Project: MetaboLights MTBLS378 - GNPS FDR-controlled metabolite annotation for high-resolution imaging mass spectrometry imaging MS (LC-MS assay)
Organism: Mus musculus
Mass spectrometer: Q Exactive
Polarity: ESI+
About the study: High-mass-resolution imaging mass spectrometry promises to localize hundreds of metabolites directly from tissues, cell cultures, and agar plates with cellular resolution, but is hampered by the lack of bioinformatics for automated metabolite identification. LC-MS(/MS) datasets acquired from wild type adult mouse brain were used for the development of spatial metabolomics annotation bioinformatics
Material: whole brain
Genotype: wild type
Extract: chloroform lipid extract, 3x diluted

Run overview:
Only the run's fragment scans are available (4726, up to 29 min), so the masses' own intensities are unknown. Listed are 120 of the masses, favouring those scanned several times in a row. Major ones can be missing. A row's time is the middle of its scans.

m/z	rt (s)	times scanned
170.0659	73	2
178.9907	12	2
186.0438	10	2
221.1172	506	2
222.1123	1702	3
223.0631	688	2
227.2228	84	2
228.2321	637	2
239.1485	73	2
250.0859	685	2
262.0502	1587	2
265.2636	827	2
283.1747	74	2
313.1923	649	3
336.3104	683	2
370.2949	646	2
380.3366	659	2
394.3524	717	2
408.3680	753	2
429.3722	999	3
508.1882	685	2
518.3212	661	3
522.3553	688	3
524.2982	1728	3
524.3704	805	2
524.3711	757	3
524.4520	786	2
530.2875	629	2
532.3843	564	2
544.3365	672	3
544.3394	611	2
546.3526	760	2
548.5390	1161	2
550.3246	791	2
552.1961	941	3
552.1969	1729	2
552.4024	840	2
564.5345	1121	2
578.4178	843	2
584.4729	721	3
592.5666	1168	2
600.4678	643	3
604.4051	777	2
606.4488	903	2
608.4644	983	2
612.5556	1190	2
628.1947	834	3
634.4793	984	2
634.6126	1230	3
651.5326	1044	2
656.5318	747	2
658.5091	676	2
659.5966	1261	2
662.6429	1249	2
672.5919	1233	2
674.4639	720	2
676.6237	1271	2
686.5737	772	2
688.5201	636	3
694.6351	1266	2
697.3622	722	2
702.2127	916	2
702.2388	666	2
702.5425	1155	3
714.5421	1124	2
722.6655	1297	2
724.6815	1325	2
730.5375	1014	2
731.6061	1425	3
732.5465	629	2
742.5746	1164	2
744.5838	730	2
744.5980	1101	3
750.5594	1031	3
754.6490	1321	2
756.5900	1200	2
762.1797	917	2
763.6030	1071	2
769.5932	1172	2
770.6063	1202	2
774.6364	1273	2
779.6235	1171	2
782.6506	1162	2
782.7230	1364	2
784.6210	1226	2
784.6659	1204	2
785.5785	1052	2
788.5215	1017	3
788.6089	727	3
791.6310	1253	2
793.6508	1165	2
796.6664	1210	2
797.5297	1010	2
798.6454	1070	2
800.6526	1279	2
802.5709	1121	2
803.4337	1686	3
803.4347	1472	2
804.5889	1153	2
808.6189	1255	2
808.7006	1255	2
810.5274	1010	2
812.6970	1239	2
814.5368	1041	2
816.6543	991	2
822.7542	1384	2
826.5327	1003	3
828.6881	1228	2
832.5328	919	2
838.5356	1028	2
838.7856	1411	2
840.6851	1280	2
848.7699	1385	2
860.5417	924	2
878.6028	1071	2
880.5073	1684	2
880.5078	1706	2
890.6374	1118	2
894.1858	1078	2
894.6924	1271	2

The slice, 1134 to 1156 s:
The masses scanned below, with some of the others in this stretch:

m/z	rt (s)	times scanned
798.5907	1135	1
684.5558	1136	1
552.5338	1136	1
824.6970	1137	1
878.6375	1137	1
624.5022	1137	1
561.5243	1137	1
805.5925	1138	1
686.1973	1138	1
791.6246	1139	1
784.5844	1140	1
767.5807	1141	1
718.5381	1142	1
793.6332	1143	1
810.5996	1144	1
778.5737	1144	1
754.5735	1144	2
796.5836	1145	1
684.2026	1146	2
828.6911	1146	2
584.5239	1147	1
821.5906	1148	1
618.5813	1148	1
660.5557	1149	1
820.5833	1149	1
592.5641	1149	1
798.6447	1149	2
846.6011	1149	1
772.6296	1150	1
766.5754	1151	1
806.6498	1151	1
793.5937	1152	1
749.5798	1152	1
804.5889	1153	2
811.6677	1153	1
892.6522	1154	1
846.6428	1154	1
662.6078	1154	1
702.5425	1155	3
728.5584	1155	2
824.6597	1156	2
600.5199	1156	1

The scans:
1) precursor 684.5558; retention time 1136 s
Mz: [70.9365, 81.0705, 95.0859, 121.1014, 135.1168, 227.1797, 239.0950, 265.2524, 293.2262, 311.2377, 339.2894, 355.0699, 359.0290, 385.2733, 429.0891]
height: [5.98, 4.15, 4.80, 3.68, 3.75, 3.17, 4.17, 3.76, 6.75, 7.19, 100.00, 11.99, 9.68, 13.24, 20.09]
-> Likely formula C43H70O5 ([M+NH4]+, ion C43H74NO5+). Class: Glycerolipids.
Assigned peaks: 81.0705 = C6H9+ | 95.0859 = C7H11+ | 293.2262 = C22H29+ | 311.2377 = C22H31O+ | 339.2894 = C21H39O3+ | 385.2733 = C25H37O3+

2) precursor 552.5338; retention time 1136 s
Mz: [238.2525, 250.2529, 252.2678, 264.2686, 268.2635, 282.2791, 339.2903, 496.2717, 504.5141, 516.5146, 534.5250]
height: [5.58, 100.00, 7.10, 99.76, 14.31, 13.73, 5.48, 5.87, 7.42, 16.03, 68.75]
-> Fragments are those of a ceramide. Mass fits Cer 35:1;O2, C35H69NO3, as [M+H]+. Only the total of carbons and double bonds is known.
Assigned peaks: 238.2525 = C16H32N+ | 250.2529 = C17H32N+ | 252.2678 = C17H34N+ | 264.2686 = C18H34N+ | 268.2635 = C17H34NO+ | 282.2791 = C18H36NO+ | 339.2903 = C21H39O3+ | 504.5141 = C34H66NO+ (CH4O2 lost) | 516.5146 = C35H66NO+ (2 H2O lost) | 534.5250 = C35H68NO2+ (H2O lost)

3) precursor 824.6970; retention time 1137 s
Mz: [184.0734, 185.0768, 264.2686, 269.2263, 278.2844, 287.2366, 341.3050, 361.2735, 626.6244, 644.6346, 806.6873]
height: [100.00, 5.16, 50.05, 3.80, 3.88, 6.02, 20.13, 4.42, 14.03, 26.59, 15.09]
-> Level 3: HexCer 18:1;O2/25:1 | C49H93NO8 | [M+H]+. Double-bond positions are not determined.
Assigned peaks: 264.2686 = C18H34N+ | 287.2366 = C20H31O+ | 341.3050 = C21H41O3+ | 361.2735 = C23H37O3+ | 626.6244 = C43H80NO+ | 644.6346 = C43H82NO2+ | 806.6873 = C49H92NO7+ (H2O lost)

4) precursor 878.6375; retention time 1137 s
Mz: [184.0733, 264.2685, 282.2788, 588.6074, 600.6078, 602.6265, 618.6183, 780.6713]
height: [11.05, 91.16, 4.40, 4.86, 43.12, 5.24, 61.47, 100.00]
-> Likely formula C47H91NO11S ([M+H]+, ion C47H92NO11S+). Class: Sphingolipids.
Assigned peaks: 264.2685 = C18H34N+ | 282.2788 = C18H36NO+ | 588.6074 = C40H78NO+ | 600.6078 = C41H78NO+ | 618.6183 = C41H80NO2+ | 780.6713 = C47H90NO7+ (H2O4S lost)

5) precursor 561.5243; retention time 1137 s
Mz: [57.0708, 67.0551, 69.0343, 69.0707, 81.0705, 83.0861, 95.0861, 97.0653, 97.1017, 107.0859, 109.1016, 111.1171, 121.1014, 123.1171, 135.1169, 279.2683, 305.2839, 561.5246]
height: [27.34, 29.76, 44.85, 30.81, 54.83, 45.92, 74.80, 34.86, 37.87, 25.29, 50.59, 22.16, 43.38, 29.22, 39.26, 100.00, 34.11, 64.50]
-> Tentative composition C37H69O3+.
Assigned peaks: 57.0708 = C4H9+ | 67.0551 = C5H7+ | 69.0343 = C4H5O+ | 69.0707 = C5H9+ | 81.0705 = C6H9+ | 83.0861 = C6H11+ | 95.0861 = C7H11+ | 97.0653 = C6H9O+ | 97.1017 = C7H13+ | 107.0859 = C8H11+ | 109.1016 = C8H13+ | 111.1171 = C8H15+ | 121.1014 = C9H13+ | 123.1171 = C9H15+ | 135.1169 = C10H15+ | 279.2683 = C19H35O+ | 305.2839 = C21H37O+ | 561.5246 = precursor

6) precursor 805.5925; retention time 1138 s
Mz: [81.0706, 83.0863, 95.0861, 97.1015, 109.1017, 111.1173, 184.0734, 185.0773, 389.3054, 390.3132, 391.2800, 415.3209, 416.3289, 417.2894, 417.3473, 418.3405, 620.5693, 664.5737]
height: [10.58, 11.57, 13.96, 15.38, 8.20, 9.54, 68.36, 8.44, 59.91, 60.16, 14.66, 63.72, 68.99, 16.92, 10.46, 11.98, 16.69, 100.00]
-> Losses from the precursor: C2H8NO4P to 664.5737. By mass alone: 111.1173 C8H15+, 109.1017 C8H13+, 97.1015 C7H13+, 95.0861 C7H11+, 81.0706 C6H9+. No confident formula. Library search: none.

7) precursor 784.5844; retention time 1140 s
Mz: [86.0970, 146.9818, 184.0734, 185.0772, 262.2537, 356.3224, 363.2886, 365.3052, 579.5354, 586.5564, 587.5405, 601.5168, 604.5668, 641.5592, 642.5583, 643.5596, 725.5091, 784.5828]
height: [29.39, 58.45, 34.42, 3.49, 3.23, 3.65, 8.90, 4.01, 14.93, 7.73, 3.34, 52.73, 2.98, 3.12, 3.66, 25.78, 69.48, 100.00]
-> Tentative composition C42H84NNaO8P+. Class: Glycerophospholipids.
Assigned peaks: 86.0970 = C5H12N+ | 146.9818 = C2H5NaO4P+ | 262.2537 = C18H32N+ | 365.3052 = C23H41O3+ | 579.5354 = C37H71O4+ | 586.5564 = C39H72NO2+ | 587.5405 = C39H71O3+ | 604.5668 = C39H74NO3+ | 641.5592 = C37H79NaO4P+ | 725.5091 = C39H75NaO8P+ (C3H9N lost) | 784.5828 = precursor

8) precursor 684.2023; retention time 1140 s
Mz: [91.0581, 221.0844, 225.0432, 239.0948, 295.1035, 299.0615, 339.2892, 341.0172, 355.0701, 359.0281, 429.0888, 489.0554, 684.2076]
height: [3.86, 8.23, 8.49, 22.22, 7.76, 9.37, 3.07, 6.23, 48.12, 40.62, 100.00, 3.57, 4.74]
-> Likely siloxane background ion.

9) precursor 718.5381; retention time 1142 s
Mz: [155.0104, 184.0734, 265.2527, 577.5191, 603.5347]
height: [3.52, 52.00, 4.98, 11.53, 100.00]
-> Ion formula C39H77NO8P+; adduct and structure open. Class: Glycerophospholipids.
Assigned peaks: 265.2527 = C18H33O+ | 577.5191 = C37H69O4+

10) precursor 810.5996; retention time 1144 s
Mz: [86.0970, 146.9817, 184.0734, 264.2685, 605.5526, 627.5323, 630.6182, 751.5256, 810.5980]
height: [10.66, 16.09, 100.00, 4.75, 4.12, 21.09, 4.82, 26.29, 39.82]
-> Ion formula C44H86NNaO8P+; adduct and structure open. Class: Glycerophospholipids.
Assigned peaks: 86.0970 = C5H12N+ | 146.9817 = C2H5NaO4P+ | 264.2685 = C18H34N+ | 751.5256 = C41H77NaO8P+ (C3H9N lost) | 810.5980 = precursor

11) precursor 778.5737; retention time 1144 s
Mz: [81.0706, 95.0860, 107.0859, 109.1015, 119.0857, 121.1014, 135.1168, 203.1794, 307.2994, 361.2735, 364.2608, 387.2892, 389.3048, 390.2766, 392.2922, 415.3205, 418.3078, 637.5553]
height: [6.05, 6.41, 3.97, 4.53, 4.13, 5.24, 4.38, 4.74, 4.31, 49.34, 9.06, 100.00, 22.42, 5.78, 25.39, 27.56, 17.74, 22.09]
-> A weak lead: PE O-40:6, C45H80NO7P, [M+H]+.
Assigned peaks: 81.0706 = C6H9+ | 95.0860 = C7H11+ | 109.1015 = C8H13+ | 119.0857 = C9H11+ | 121.1014 = C9H13+ | 135.1168 = C10H15+ | 203.1794 = C15H23+ | 307.2994 = C21H39O+ | 361.2735 = C23H37O3+ | 364.2608 = C18H39NO4P+ | 387.2892 = C25H39O3+ | 389.3048 = C25H41O3+ | 390.2766 = C20H41NO4P+ | 392.2922 = C20H43NO4P+ | 415.3205 = C27H43O3+ | 418.3078 = C22H45NO4P+ | 637.5553 = C43H73O3+

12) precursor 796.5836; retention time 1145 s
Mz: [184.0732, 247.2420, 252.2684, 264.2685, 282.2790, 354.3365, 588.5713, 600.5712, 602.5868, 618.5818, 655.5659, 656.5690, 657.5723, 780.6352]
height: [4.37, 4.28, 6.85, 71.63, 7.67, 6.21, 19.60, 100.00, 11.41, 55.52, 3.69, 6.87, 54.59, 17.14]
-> Tentative composition C45H83NO8P+. A better scan would help confirm this.
Assigned peaks: 247.2420 = C18H31+ | 252.2684 = C17H34N+ | 264.2685 = C18H34N+ | 282.2790 = C18H36NO+ | 354.3365 = C22H44NO2+ | 588.5713 = C39H74NO2+ | 600.5712 = C40H74NO2+ | 602.5868 = C40H76NO2+ | 618.5818 = C40H76NO3+

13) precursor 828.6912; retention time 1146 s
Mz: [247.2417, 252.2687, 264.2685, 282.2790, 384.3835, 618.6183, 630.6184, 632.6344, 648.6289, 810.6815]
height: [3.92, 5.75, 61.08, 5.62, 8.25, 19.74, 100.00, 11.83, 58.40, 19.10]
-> Likely formula C48H93NO9 ([M+H]+, ion C48H94NO9+). Class: Sphingolipids.
Assigned peaks: 252.2687 = C17H34N+ | 264.2685 = C18H34N+ | 282.2790 = C18H36NO+ | 384.3835 = C24H50NO2+ | 618.6183 = C41H80NO2+ | 630.6184 = C42H80NO2+ | 632.6344 = C42H82NO2+ | 648.6289 = C42H82NO3+ | 810.6815 = C48H92NO8+ (H2O lost)

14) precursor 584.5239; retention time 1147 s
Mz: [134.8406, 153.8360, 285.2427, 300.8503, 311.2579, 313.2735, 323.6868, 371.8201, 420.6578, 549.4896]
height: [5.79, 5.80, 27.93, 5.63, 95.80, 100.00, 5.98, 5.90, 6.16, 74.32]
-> Level 3: DG 16:0_16:1 | C35H66O5 | [M+NH4]+.
Assigned peaks: 285.2427 = C17H33O3+ | 311.2579 = C19H35O3+ | 313.2735 = C19H37O3+ | 549.4896 = C35H65O4+ (H2O + NH3 lost)

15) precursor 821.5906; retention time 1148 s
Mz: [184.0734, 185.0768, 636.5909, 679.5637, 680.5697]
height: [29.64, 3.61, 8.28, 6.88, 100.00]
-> Tentative composition C47H83NO8P+. The selected precursor is its M+1 isotope peak.

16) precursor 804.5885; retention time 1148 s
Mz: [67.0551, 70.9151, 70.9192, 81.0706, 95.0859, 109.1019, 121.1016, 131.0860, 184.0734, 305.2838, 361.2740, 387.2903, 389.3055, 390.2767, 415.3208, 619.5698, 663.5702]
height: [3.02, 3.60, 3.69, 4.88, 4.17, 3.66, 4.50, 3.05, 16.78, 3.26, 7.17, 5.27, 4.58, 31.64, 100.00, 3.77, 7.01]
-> Ion formula C47H83NO7P+; adduct and structure open. Class: Glycerophospholipids.
Assigned peaks: 81.0706 = C6H9+ | 95.0859 = C7H11+ | 121.1016 = C9H13+ | 361.2740 = C23H37O3+ | 387.2903 = C25H39O3+ | 389.3055 = C25H41O3+ | 390.2767 = C20H41NO4P+ | 415.3208 = C27H43O3+ | 663.5702 = C45H75O3+

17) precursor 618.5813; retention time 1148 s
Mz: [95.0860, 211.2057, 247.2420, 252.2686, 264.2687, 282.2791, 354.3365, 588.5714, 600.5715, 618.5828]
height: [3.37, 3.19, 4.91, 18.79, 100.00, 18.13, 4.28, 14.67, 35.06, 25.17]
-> ceramide; Cer 18:1;O2/22:2; C40H75NO3; [M+H]+. Double-bond positions are not determined.
Assigned peaks: 247.2420 = C18H31+ | 252.2686 = C17H34N+ | 264.2687 = C18H34N+ | 282.2791 = C18H36NO+ | 354.3365 = C22H44NO2+ | 588.5714 = C39H74NO2+ (CH2O lost) | 600.5715 = C40H74NO2+ (H2O lost) | 618.5828 = precursor

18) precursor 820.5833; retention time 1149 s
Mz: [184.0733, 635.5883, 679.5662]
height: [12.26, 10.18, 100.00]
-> Ion formula C47H83NO8P+; adduct and structure open. Class: Glycerophospholipids.
Assigned peaks: 679.5662 = C45H75O4+

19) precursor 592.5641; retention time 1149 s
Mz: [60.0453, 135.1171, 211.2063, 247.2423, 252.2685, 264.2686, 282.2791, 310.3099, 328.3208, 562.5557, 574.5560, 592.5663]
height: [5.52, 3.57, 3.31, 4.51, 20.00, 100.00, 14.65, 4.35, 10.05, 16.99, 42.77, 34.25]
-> ceramide; Cer 18:1;O2/20:1; C38H73NO3; [M+H]+.
Assigned peaks: 60.0453 = C2H6NO+ | 247.2423 = C18H31+ | 252.2685 = C17H34N+ | 264.2686 = C18H34N+ | 282.2791 = C18H36NO+ | 310.3099 = C20H40NO+ | 328.3208 = C20H42NO2+ | 562.5557 = C37H72NO2+ (CH2O lost) | 574.5560 = C38H72NO2+ (H2O lost) | 592.5663 = precursor

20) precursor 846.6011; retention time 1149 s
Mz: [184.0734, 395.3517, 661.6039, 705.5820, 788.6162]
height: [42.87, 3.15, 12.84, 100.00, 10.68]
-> Ion formula C49H85NO8P+; adduct and structure open. Class: Glycerophospholipids.
Assigned peaks: 705.5820 = C47H77O4+

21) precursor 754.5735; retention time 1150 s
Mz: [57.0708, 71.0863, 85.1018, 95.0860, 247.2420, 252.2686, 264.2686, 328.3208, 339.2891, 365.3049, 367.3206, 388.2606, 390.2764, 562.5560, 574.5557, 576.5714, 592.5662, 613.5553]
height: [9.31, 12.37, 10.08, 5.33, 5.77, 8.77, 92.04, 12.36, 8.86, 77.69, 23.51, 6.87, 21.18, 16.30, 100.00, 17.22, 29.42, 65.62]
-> Likely formula C43H80NO7P ([M+H]+, ion C43H81NO7P+). Class: Glycerophospholipids.
Assigned peaks: 57.0708 = C4H9+ | 71.0863 = C5H11+ | 85.1018 = C6H13+ | 95.0860 = C7H11+ | 247.2420 = C18H31+ | 252.2686 = C17H34N+ | 264.2686 = C18H34N+ | 328.3208 = C20H42NO2+ | 339.2891 = C21H39O3+ | 365.3049 = C23H41O3+ | 367.3206 = C23H43O3+ | 388.2606 = C20H39NO4P+ | 390.2764 = C20H41NO4P+ | 562.5560 = C37H72NO2+ | 574.5557 = C38H72NO2+ | 576.5714 = C38H74NO2+ | 592.5662 = C38H74NO3+ | 613.5553 = C41H73O3+

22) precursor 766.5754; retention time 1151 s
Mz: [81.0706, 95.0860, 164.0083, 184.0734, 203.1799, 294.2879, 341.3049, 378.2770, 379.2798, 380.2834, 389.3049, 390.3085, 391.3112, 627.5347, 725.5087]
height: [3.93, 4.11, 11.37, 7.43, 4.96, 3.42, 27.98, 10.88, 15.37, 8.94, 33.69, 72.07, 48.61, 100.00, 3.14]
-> Tentative composition C44H81NO7P+.
Assigned peaks: 95.0860 = C7H11+ | 203.1799 = C15H23+ | 341.3049 = C21H41O3+ | 378.2770 = C19H41NO4P+ | 389.3049 = C25H41O3+ | 627.5347 = C41H71O4+

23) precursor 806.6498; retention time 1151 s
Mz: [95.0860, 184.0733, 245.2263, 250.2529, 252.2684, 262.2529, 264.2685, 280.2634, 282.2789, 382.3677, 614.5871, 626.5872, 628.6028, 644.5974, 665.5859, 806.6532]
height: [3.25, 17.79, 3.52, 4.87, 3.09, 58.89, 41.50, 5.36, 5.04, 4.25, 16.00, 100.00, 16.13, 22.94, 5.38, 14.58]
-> Likely formula C48H89NO9 ([M+H-H2O]+, ion C48H88NO8+).
Assigned peaks: 250.2529 = C17H32N+ | 262.2529 = C18H32N+ | 264.2685 = C18H34N+ | 280.2634 = C18H34NO+ | 282.2789 = C18H36NO+ | 382.3677 = C24H48NO2+ | 614.5871 = C41H76NO2+ | 626.5872 = C42H76NO2+ | 628.6028 = C42H78NO2+ | 644.5974 = C42H78NO3+ | 665.5859 = C45H77O3+ | 806.6532 = precursor

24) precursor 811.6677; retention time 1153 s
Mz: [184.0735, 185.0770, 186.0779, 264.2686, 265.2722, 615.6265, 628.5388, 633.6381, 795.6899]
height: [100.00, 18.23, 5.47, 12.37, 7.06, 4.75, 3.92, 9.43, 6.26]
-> SM 42:3;O2, C47H91N2O6P, [M+H]+; sphingomyelin by its class-specific fragments.
Assigned peaks: 264.2686 = C18H34N+

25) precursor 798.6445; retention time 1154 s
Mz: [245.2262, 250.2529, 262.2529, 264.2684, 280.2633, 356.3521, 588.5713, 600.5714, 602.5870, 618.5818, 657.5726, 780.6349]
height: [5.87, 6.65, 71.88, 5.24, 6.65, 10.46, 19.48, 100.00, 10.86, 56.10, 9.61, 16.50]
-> Likely formula C46H87NO9 ([M+H]+, ion C46H88NO9+). Class: Sphingolipids.
Assigned peaks: 245.2262 = C18H29+ | 250.2529 = C17H32N+ | 262.2529 = C18H32N+ | 264.2684 = C18H34N+ | 280.2633 = C18H34NO+ | 356.3521 = C22H46NO2+ | 588.5713 = C39H74NO2+ | 600.5714 = C40H74NO2+ | 602.5870 = C40H76NO2+ | 618.5818 = C40H76NO3+ | 780.6349 = C46H86NO8+ (H2O lost)

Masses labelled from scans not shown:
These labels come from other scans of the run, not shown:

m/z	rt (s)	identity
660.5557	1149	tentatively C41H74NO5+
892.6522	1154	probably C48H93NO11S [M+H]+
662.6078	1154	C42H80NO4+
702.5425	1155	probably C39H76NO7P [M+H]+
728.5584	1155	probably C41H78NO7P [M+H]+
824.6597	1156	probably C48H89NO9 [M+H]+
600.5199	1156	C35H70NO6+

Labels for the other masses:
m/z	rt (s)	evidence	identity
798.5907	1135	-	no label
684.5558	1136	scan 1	probably C43H70O5 [M+NH4]+
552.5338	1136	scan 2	Cer 35:1;O2, C35H69NO3 [M+H]+
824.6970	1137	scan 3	HexCer 18:1;O2/25:1, C49H93NO8 [M+H]+
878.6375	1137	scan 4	probably C47H91NO11S [M+H]+
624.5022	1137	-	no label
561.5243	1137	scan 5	tentatively C37H69O3+
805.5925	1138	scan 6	no label
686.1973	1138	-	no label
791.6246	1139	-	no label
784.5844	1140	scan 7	tentatively C42H84NNaO8P+
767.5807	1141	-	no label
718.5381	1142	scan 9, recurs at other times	C39H77NO8P+ (perhaps background, or a peak's tail)
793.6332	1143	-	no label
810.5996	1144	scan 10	C44H86NNaO8P+
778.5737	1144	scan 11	tentatively PE O-40:6, C45H80NO7P [M+H]+
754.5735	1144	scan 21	probably C43H80NO7P [M+H]+
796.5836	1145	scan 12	tentatively C45H83NO8P+
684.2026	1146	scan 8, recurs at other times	probably a siloxane background ion (perhaps background, or a peak's tail)
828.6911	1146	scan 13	probably C48H93NO9 [M+H]+
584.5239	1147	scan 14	DG 16:0_16:1, C35H66O5 [M+NH4]+
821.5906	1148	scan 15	perhaps an isotope peak of C47H83NO8P+
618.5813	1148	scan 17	Cer 18:1;O2/22:2, C40H75NO3 [M+H]+
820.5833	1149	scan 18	C47H83NO8P+
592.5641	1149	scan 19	Cer 18:1;O2/20:1, C38H73NO3 [M+H]+
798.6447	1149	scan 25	probably C46H87NO9 [M+H]+
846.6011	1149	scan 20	C49H85NO8P+
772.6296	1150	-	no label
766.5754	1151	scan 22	tentatively C44H81NO7P+
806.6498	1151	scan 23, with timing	probably [M+H-H2O]+ of the molecule that gives 824.6597 (C48H89NO9)
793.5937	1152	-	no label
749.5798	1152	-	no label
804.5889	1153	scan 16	C47H83NO7P+
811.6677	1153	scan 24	SM 42:3;O2, C47H91N2O6P [M+H]+
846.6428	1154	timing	probably [M+Na]+ of the molecule that gives 824.6597 (C48H89NO9)

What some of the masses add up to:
- At 1156 s, 3 masses probably come from one molecule, C48H89NO9: 824.6597 [M+H]+, 846.6428 [M+Na]+ and 806.6498 [M+H-H2O]+.